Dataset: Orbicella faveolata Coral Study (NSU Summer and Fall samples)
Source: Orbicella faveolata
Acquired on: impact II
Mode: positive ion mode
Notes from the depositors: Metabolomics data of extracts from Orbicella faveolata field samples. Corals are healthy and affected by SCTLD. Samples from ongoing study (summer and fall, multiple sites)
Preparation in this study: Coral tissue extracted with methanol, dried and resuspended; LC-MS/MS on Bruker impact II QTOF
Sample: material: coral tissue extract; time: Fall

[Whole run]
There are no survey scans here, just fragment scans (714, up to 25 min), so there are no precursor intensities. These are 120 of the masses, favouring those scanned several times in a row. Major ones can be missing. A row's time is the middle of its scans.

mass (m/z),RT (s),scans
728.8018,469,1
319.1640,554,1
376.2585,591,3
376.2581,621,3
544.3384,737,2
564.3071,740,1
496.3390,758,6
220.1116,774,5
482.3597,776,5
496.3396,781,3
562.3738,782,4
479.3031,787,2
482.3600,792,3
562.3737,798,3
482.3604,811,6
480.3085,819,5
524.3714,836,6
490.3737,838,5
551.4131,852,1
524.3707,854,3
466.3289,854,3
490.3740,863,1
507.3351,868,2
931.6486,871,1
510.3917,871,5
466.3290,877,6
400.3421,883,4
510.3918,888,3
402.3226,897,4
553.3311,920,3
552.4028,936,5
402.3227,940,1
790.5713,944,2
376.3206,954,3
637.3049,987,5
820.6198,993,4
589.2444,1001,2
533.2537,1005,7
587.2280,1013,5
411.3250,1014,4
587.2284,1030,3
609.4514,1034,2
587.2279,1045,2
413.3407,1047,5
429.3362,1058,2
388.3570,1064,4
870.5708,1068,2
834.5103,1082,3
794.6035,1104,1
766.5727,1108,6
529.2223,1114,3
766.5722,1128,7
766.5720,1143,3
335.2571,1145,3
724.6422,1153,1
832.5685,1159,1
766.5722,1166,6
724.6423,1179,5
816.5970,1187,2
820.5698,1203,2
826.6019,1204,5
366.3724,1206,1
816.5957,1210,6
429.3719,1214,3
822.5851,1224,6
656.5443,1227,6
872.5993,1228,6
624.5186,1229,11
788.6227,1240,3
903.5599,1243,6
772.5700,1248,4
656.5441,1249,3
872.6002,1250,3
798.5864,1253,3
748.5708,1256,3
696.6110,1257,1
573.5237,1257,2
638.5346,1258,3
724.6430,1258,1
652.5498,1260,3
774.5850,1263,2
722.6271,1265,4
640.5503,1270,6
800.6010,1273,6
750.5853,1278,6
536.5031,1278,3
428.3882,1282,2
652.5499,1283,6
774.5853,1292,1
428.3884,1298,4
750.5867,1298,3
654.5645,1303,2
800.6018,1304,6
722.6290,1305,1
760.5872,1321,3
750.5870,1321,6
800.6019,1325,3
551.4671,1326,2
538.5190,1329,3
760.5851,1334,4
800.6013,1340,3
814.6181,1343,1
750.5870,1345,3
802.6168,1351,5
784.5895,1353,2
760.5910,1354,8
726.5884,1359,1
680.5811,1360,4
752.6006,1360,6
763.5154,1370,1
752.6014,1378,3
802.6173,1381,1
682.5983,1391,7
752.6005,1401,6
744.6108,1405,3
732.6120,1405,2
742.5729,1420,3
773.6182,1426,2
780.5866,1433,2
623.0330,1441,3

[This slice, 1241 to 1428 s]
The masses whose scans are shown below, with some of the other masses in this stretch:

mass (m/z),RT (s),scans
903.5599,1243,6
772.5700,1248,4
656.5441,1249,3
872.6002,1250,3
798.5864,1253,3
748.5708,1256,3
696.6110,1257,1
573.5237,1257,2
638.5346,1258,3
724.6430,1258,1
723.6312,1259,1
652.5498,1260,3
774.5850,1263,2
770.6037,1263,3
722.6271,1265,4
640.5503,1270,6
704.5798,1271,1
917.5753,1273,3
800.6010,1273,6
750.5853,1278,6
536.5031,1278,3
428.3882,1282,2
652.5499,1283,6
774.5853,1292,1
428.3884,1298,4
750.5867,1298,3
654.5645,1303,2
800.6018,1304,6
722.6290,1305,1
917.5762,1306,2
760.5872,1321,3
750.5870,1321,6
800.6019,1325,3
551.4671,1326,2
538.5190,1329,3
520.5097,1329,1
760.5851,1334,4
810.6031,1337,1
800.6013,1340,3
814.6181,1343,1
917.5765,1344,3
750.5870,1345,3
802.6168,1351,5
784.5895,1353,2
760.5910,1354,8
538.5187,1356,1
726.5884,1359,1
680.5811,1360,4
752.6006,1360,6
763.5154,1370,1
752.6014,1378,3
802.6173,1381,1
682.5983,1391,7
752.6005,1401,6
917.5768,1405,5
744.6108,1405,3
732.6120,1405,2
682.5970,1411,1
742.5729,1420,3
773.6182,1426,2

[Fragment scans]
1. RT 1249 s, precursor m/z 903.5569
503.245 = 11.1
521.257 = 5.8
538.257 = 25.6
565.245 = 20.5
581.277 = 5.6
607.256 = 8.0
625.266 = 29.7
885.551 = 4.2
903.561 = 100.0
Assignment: Tentatively C=Cc1c(C)c2cc3nc(c4c5nc(cc6[nH]c(cc1[nH]2)c(C)c6CC)C(C)=C5C(=O)OC4(O)C(=O)OC)C(CCC(=O)OCC=C(C)CCCC(C)CCCC(C)CCCC(C)C)C3C or a related isomer (C55H74N4O7, [M+H]+). Likely class: Tetrapyrroles and derivatives.
Annotated peaks:
  521.257 C32H33N4O3+
  538.257 C34H36NO5+
  565.245 C33H33N4O5+
  581.277 C34H37N4O5+
  607.256 C35H35N4O6+
  625.266 C35H37N4O7+
  885.551 C55H73N4O6+ (H2O lost)
  903.561 C55H75N4O7+ (precursor)

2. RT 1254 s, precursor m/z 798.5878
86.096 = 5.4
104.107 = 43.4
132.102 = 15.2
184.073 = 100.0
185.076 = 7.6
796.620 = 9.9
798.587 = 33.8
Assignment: Low-mass fragments fit 104.107 C5H14NO+, 86.096 C5H12N+. Commonly read as 104.107 (choline), though other structures fit. No confident formula. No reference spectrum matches.

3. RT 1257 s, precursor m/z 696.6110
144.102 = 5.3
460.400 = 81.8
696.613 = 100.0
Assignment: Best ion formula, uncertain: C42H82NO6+. This scan alone may not settle the call.
Annotated peaks:
  144.102 C7H14NO2+
  460.400 C26H54NO5+
  696.613 C42H82NO6+ (precursor)

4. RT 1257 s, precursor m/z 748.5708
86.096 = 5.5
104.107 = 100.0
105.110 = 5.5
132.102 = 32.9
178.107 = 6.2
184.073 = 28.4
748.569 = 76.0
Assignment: Best ion formula, uncertain: C44H78NO8+.
Annotated peaks:
  86.096 C5H12N+
  104.107 C5H14NO+
  132.102 C6H14NO2+
  178.107 C7H16NO4+
  748.569 C44H78NO8+ (precursor)

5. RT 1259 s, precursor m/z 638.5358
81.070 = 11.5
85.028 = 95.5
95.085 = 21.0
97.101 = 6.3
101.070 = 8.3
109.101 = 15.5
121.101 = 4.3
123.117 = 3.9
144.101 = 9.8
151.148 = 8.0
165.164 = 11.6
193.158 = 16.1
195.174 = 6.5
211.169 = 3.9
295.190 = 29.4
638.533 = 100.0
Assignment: Ranked ion formulas (unconfirmed): C38H72NO6+ 0.72. Under C38H72NO6+: fragments: 295.190 C17H27O4+, 211.169 C13H23O2+, 195.174 C13H23O+, 193.158 C13H21O+, 165.164 C12H21+, 151.148 C11H19+, 123.117 C9H15+, 121.101 C9H13+, 109.101 C8H13+, 97.101 C7H13+, 95.085 C7H11+, 85.028 C4H5O2+, 81.070 C6H9+. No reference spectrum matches.

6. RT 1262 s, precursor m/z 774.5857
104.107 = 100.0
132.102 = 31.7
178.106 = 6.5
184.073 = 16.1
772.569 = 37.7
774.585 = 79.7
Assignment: Best ion formula, uncertain: C46H80NO8+.
Annotated peaks:
  104.107 C5H14NO+
  132.102 C6H14NO2+
  178.106 C7H16NO4+
  774.585 C46H80NO8+ (precursor)

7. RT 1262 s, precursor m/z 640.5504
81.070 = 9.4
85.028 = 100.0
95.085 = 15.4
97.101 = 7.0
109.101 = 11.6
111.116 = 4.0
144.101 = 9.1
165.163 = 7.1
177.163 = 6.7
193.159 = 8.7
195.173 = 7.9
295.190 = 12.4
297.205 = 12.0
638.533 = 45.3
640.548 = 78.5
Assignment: Ranked ion formulas (unconfirmed): C38H74NO6+ 0.79. Under C38H74NO6+: fragments: 297.205 C17H29O4+, 295.190 C17H27O4+, 195.173 C13H23O+, 193.159 C13H21O+, 177.163 C13H21+, 165.163 C12H21+, 111.116 C8H15+, 109.101 C8H13+, 97.101 C7H13+, 95.085 C7H11+, 85.028 C4H5O2+, 81.070 C6H9+. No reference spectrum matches.

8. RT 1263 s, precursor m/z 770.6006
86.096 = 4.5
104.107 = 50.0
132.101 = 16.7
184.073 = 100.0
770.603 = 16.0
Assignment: ether phosphatidylcholine; PC O-36:3; C44H84NO7P; [M+H]+.
Annotated peaks:
  86.096 C5H12N+
  104.107 C5H14NO+
  132.101 C6H14NO2+
  770.603 C44H85NO7P+ (precursor)

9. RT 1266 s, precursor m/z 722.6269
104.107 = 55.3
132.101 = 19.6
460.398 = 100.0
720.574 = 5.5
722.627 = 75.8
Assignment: Low-mass fragments fit 104.107 C5H14NO+. Commonly read as 104.107 (choline), though other structures fit. Ranked ion formulas (unconfirmed): C44H84NO6+ 0.62. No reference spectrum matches.

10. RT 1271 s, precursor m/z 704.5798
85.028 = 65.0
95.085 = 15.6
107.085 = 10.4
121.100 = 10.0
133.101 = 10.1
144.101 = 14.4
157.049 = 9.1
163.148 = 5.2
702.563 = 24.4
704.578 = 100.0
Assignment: Ranked ion formulas (unconfirmed): C43H78NO6+ 0.60. Under C43H78NO6+: fragments: 163.148 C12H19+, 157.049 C7H9O4+, 133.101 C10H13+, 121.100 C9H13+, 107.085 C8H11+, 95.085 C7H11+, 85.028 C4H5O2+. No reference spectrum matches.

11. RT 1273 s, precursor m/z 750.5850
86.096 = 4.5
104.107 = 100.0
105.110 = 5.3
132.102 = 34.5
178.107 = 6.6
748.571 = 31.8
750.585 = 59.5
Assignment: C44H80NO8+; most likely C44H79NO8 as [M+H]+. No structure assigned. Likely class: Glycerolipids.
Annotated peaks:
  86.096 C5H12N+
  104.107 C5H14NO+
  132.102 C6H14NO2+
  178.107 C7H16NO4+
  750.585 C44H80NO8+ (precursor)

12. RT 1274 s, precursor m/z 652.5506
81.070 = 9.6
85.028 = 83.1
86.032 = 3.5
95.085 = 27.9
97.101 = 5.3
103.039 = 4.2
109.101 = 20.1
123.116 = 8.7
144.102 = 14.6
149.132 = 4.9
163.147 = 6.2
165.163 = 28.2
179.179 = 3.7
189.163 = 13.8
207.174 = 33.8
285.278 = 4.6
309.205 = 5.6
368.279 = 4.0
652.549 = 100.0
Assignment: C39H74NO6+; most likely C39H74NO6 as [M]+. No structure assigned. This scan alone may not settle the call.
Annotated peaks:
  81.070 C6H9+
  85.028 C4H5O2+
  95.085 C7H11+
  97.101 C7H13+
  103.039 C4H7O3+
  109.101 C8H13+
  123.116 C9H15+
  144.102 C7H14NO2+
  149.132 C11H17+
  163.147 C12H19+
  165.163 C12H21+
  179.179 C13H23+
  189.163 C14H21+
  207.174 C14H23O+
  285.278 C18H37O2+
  309.205 C18H29O4+
  368.279 C21H38NO4+
  652.549 C39H74NO6+ (precursor)

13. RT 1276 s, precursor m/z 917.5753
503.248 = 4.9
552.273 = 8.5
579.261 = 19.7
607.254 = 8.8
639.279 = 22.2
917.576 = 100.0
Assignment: Tentatively C=Cc1c(C)c2cc3nc(c4c5nc(cc6[nH]c(cc1[nH]2)c(C)c6CC)C(C)=C5C(=O)OC4(OC)C(=O)OC)C(CCC(=O)OCC=C(C)CCCC(C)CCCC(C)CCCC(C)C)C3C or a related isomer (C56H76N4O7, [M+H]+).
Annotated peaks:
  579.261 C34H35N4O5+
  607.254 C35H35N4O6+
  639.279 C36H39N4O7+
  917.576 C56H77N4O7+ (precursor)

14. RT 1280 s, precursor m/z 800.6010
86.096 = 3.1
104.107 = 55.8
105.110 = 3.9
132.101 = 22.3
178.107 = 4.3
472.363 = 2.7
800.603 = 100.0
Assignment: Best ion formula, uncertain: C48H82NO8+.
Annotated peaks:
  86.096 C5H12N+
  104.107 C5H14NO+
  132.101 C6H14NO2+
  178.107 C7H16NO4+
  472.363 C26H50NO6+
  800.603 C48H82NO8+ (precursor)

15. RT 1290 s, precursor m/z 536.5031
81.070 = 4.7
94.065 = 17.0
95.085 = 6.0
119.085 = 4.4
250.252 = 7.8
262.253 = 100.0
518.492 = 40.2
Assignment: C34H66NO3+; most likely C34H65NO3 as [M+H]+. No structure assigned. Likely class: Sphingolipids.
Annotated peaks:
  81.070 C6H9+
  94.065 C6H8N+
  95.085 C7H11+
  119.085 C9H11+
  250.252 C17H32N+
  262.253 C18H32N+
  518.492 C34H64NO2+ (H2O lost)

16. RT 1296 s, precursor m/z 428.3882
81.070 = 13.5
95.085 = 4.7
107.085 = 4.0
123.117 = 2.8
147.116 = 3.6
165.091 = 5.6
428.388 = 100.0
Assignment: The ion is C29H50NO+. This scan alone may not settle the call.
Annotated peaks:
  81.070 C6H9+
  95.085 C7H11+
  107.085 C8H11+
  123.117 C9H15+
  147.116 C11H15+
  428.388 C29H50NO+ (precursor)

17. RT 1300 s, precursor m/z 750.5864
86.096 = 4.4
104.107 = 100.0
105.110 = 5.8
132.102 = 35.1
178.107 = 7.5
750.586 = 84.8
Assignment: The ion is C44H80NO8+. Likely class: Glycerolipids.
Annotated peaks:
  86.096 C5H12N+
  104.107 C5H14NO+
  132.102 C6H14NO2+
  178.107 C7H16NO4+
  750.586 C44H80NO8+ (precursor)

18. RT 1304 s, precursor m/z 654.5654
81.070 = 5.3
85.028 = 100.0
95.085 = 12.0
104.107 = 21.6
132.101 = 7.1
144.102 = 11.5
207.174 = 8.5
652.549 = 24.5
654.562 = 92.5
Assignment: Ranked ion formulas (unconfirmed): C39H76NO6+ 0.87. Under C39H76NO6+: fragment formulas: 207.174 C14H23O+, 95.085 C7H11+, 85.028 C4H5O2+, 81.070 C6H9+. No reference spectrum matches.

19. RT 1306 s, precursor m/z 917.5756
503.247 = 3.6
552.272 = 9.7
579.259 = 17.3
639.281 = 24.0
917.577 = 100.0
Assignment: Best ion formula, uncertain: C56H77N4O7+. This scan alone may not settle the call.
Possible structures for C56H76N4O7 [M+H]+ (probability):
  C=Cc1c(C)c2cc3nc(c4c5nc(cc6[nH]c(cc1[nH]2)c(C)c6CC)C(C)=C5C(=O)OC4(OC)C(=O)OC)C(CCC(=O)OCC=C(C)CCCC(C)CCCC(C)CCCC(C)C)C3C: 26%
  C=Cc1c2[nH]c(c1C)C=C1N=C(C(=C(O)C(=O)OC)C3=NC(=CC4=NC(=C2)C(C)=C4CC)C(C)=C3C(=O)OC)C(CCC(=O)OCC=C(C)CCCC(C)CCCC(C)CCCC(C)C)C1C: 17%
  something else: 57%
Annotated peaks:
  579.259 C34H35N4O5+
  639.281 C36H39N4O7+
  917.577 C56H77N4O7+ (precursor)

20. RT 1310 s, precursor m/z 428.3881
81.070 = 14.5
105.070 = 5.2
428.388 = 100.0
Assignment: The ion is C29H50NO+.
Annotated peaks:
  81.070 C6H9+
  105.070 C8H9+
  428.388 C29H50NO+ (precursor)

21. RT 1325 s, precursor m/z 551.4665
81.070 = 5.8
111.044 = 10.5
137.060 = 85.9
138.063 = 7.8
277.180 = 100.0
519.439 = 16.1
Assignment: Neutral losses: CH4O to 519.439. Ranked ion formulas (unconfirmed): C34H63O5+ 0.88. Under C34H63O5+: fragment formulas: 519.439 C33H59O4+, 277.180 C17H25O3+, 137.060 C8H9O2+, 111.044 C6H7O2+, 81.070 C6H9+. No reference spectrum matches.

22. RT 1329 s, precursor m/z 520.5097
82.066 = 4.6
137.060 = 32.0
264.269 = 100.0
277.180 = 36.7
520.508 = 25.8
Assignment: C34H66NO2+; most likely C34H67NO3 as [M+H-H2O]+. No structure assigned. Likely class: Sphingolipids.
Annotated peaks:
  82.066 C5H8N+
  137.060 C8H9O2+
  264.269 C18H34N+
  520.508 C34H66NO2+ (precursor)

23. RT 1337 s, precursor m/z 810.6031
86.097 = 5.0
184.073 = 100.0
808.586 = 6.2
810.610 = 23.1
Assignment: C46H85NO8P+; most likely C46H84NO8P as [M+H]+. No structure assigned. Likely class: Glycerophospholipids.
Annotated peaks:
  86.097 C5H12N+

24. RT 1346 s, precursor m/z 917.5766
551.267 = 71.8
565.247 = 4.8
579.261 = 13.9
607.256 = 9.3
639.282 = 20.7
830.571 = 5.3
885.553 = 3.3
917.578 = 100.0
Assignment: Best ion formula, uncertain: C56H77N4O7+.
Possible structures for C56H76N4O7 [M+H]+ (probability):
  C=Cc1c(C)c2cc3nc(c4c5nc(cc6[nH]c(cc1[nH]2)c(C)c6CC)C(C)=C5C(=O)OC4(OC)C(=O)OC)C(CCC(=O)OCC=C(C)CCCC(C)CCCC(C)CCCC(C)C)C3C: 38%
  C=Cc1c2[nH]c(c1C)C=C1N=C(C(=C(O)C(=O)OC)C3=NC(=CC4=NC(=C2)C(C)=C4CC)C(C)=C3C(=O)OC)C(CCC(=O)OCC=C(C)CCCC(C)CCCC(C)CCCC(C)C)C1C: 3%
  something else: 59%
Annotated peaks:
  551.267 C33H35N4O4+
  565.247 C33H33N4O5+
  579.261 C34H35N4O5+
  607.256 C35H35N4O6+
  639.282 C36H39N4O7+
  885.553 C55H73N4O6+ (CH4O lost)
  917.578 C56H77N4O7+ (precursor)

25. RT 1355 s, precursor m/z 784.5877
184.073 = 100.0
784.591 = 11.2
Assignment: C44H83NO8P+; most likely C44H82NO8P as [M+H]+. No structure assigned. This scan alone may not settle the call.

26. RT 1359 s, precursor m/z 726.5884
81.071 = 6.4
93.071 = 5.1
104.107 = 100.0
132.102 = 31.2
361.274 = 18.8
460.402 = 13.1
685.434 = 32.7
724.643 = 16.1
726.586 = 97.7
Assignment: C42H80NO8+; most likely C42H79NO8 as [M+H]+. No structure assigned. This scan alone may not settle the call.
Annotated peaks:
  81.071 C6H9+
  93.071 C7H9+
  104.107 C5H14NO+
  132.102 C6H14NO2+
  361.274 C23H37O3+
  460.402 C26H54NO5+
  726.586 C42H80NO8+ (precursor)

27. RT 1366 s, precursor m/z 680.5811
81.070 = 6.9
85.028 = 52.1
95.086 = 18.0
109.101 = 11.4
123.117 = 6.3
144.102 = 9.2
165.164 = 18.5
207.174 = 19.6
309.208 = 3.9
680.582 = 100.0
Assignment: Ranked ion formulas (unconfirmed): C41H78NO6+ 0.81. Under C41H78NO6+: fragment formulas: 207.174 C14H23O+, 165.164 C12H21+, 123.117 C9H15+, 109.101 C8H13+, 95.086 C7H11+, 85.028 C4H5O2+, 81.070 C6H9+. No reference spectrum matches.

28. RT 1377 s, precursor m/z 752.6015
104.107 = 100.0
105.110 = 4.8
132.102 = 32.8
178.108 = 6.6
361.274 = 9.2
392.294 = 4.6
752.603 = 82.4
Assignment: Best ion formula, uncertain: C44H82NO8+.
Annotated peaks:
  104.107 C5H14NO+
  132.102 C6H14NO2+
  178.108 C7H16NO4+
  361.274 C23H37O3+
  392.294 C27H38NO+
  752.603 C44H82NO8+ (precursor)

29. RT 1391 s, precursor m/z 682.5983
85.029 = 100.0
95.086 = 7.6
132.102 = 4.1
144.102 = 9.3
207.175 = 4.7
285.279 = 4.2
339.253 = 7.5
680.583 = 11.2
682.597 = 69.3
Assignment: Ranked ion formulas (unconfirmed): C41H80NO6+ 0.89. Under C41H80NO6+: fragment formulas: 339.253 C20H35O4+, 285.279 C18H37O2+, 207.175 C14H23O+, 95.086 C7H11+, 85.029 C4H5O2+. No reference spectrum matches.

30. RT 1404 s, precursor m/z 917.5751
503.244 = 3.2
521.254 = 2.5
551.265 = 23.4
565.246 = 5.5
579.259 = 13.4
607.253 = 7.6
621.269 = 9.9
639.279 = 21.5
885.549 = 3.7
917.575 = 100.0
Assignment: C56H77N4O7+; most likely C56H76N4O7 as [M+H]+. No structure assigned. Likely class: Tetrapyrroles and derivatives.
Possible structures for C56H76N4O7 [M+H]+ (probability):
  C=Cc1c(C)c2cc3nc(c4c5nc(cc6[nH]c(cc1[nH]2)c(C)c6CC)C(C)=C5C(=O)OC4(OC)C(=O)OC)C(CCC(=O)OCC=C(C)CCCC(C)CCCC(C)CCCC(C)C)C3C: 49%
  C=Cc1c2[nH]c(c1C)C=C1N=C(C(=C(O)C(=O)OC)C3=NC(=CC4=NC(=C2)C(C)=C4CC)C(C)=C3C(=O)OC)C(CCC(=O)OCC=C(C)CCCC(C)CCCC(C)CCCC(C)C)C1C: 11%
  something else: 40%
Annotated peaks:
  551.265 C33H35N4O4+
  565.246 C33H33N4O5+
  579.259 C34H35N4O5+
  607.253 C35H35N4O6+
  621.269 C36H37N4O6+
  639.279 C36H39N4O7+
  885.549 C55H73N4O6+ (CH4O lost)
  917.575 C56H77N4O7+ (precursor)

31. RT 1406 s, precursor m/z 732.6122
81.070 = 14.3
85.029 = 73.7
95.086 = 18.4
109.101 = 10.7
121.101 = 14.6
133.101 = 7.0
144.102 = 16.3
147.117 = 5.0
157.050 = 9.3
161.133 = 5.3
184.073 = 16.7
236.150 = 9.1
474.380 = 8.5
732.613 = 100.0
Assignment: Ranked ion formulas (unconfirmed): C45H82NO6+ 0.73. Under C45H82NO6+: fragment formulas: 474.380 C26H52NO6+, 236.150 C10H22NO5+, 161.133 C12H17+, 157.050 C7H9O4+, 147.117 C11H15+, 133.101 C10H13+, 121.101 C9H13+, 109.101 C8H13+, 95.086 C7H11+, 85.029 C4H5O2+, 81.070 C6H9+. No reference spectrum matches.

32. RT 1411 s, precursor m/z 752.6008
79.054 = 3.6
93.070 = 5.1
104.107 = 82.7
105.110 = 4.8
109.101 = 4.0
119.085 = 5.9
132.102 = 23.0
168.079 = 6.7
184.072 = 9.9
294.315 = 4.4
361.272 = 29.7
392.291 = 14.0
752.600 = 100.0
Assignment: Best ion formula, uncertain: C44H82NO8+.
Annotated peaks:
  79.054 C6H7+
  93.070 C7H9+
  104.107 C5H14NO+
  109.101 C8H13+
  119.085 C9H11+
  132.102 C6H14NO2+
  294.315 C20H40N+
  361.272 C23H37O3+
  392.291 C24H40O4+•
  752.600 C44H82NO8+ (precursor)

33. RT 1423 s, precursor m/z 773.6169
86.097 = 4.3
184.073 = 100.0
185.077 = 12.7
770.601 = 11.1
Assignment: Likely the lipid SM 38:2;O3 (C43H85N2O7P, [M+H]+).
Annotated peaks:
  86.097 C5H12N+

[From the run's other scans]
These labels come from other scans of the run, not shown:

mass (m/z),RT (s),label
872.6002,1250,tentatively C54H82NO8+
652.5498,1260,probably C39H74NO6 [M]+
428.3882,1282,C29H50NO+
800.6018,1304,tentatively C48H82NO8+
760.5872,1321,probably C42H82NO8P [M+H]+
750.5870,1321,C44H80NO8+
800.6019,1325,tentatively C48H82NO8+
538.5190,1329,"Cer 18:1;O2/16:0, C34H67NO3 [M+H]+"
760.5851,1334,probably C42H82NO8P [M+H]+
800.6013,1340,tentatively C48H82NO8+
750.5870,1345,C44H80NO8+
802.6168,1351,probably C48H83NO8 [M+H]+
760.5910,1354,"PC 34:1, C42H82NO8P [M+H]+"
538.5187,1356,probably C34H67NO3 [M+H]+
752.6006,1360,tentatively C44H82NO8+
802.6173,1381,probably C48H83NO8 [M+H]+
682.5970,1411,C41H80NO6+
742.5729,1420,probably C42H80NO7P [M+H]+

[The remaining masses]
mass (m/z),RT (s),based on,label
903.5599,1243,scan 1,"tentatively C=Cc1c(C)c2cc3nc(c4c5nc(cc6[nH]c(cc1[nH]2)c(C)c6CC)C(C)=C5C(=O)OC4(O)C(=O)OC)C(CCC(=O)OCC=C(C)CCCC(C)CCCC(C)CCCC(C)C)C3C or an isomer, C55H74N4O7 [M+H]+"
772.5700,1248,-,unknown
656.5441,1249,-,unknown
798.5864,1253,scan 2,unknown
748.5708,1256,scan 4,tentatively C44H78NO8+
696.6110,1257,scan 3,tentatively C42H82NO6+
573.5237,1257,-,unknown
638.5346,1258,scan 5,unknown
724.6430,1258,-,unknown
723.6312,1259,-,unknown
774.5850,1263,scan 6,tentatively C46H80NO8+
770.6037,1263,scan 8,"PC O-36:3, C44H84NO7P [M+H]+"
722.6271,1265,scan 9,unknown
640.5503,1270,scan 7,unknown
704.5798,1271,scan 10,unknown
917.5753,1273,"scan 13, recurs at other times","tentatively C=Cc1c(C)c2cc3nc(c4c5nc(cc6[nH]c(cc1[nH]2)c(C)c6CC)C(C)=C5C(=O)OC4(OC)C(=O)OC)C(CCC(=O)OCC=C(C)CCCC(C)CCCC(C)CCCC(C)C)C3C or an isomer, C56H76N4O7 [M+H]+ (perhaps background, or a peak's tail)"
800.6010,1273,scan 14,tentatively C48H82NO8+
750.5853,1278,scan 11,probably C44H79NO8 [M+H]+
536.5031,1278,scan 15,probably C34H65NO3 [M+H]+
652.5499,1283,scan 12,probably C39H74NO6 [M]+
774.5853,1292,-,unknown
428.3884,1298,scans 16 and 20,probably C29H50NO+
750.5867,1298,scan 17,C44H80NO8+
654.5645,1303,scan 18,unknown
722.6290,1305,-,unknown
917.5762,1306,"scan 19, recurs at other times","tentatively C56H77N4O7+ (perhaps background, or a peak's tail)"
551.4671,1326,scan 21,unknown
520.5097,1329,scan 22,probably C34H67NO3 [M+H-H2O]+
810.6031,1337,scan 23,probably C46H84NO8P [M+H]+
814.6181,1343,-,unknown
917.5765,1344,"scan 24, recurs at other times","tentatively C56H77N4O7+ (perhaps background, or a peak's tail)"
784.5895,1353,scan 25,probably C44H82NO8P [M+H]+
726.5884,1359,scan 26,probably C42H79NO8 [M+H]+
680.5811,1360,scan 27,unknown
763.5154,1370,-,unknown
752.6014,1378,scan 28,tentatively C44H82NO8+
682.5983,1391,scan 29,unknown
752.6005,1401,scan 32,tentatively C44H82NO8+
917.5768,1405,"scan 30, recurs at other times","probably C56H76N4O7 [M+H]+ (perhaps background, or a peak's tail)"
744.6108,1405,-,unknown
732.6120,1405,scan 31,unknown
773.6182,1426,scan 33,"likely SM 38:2;O3, C43H85N2O7P [M+H]+"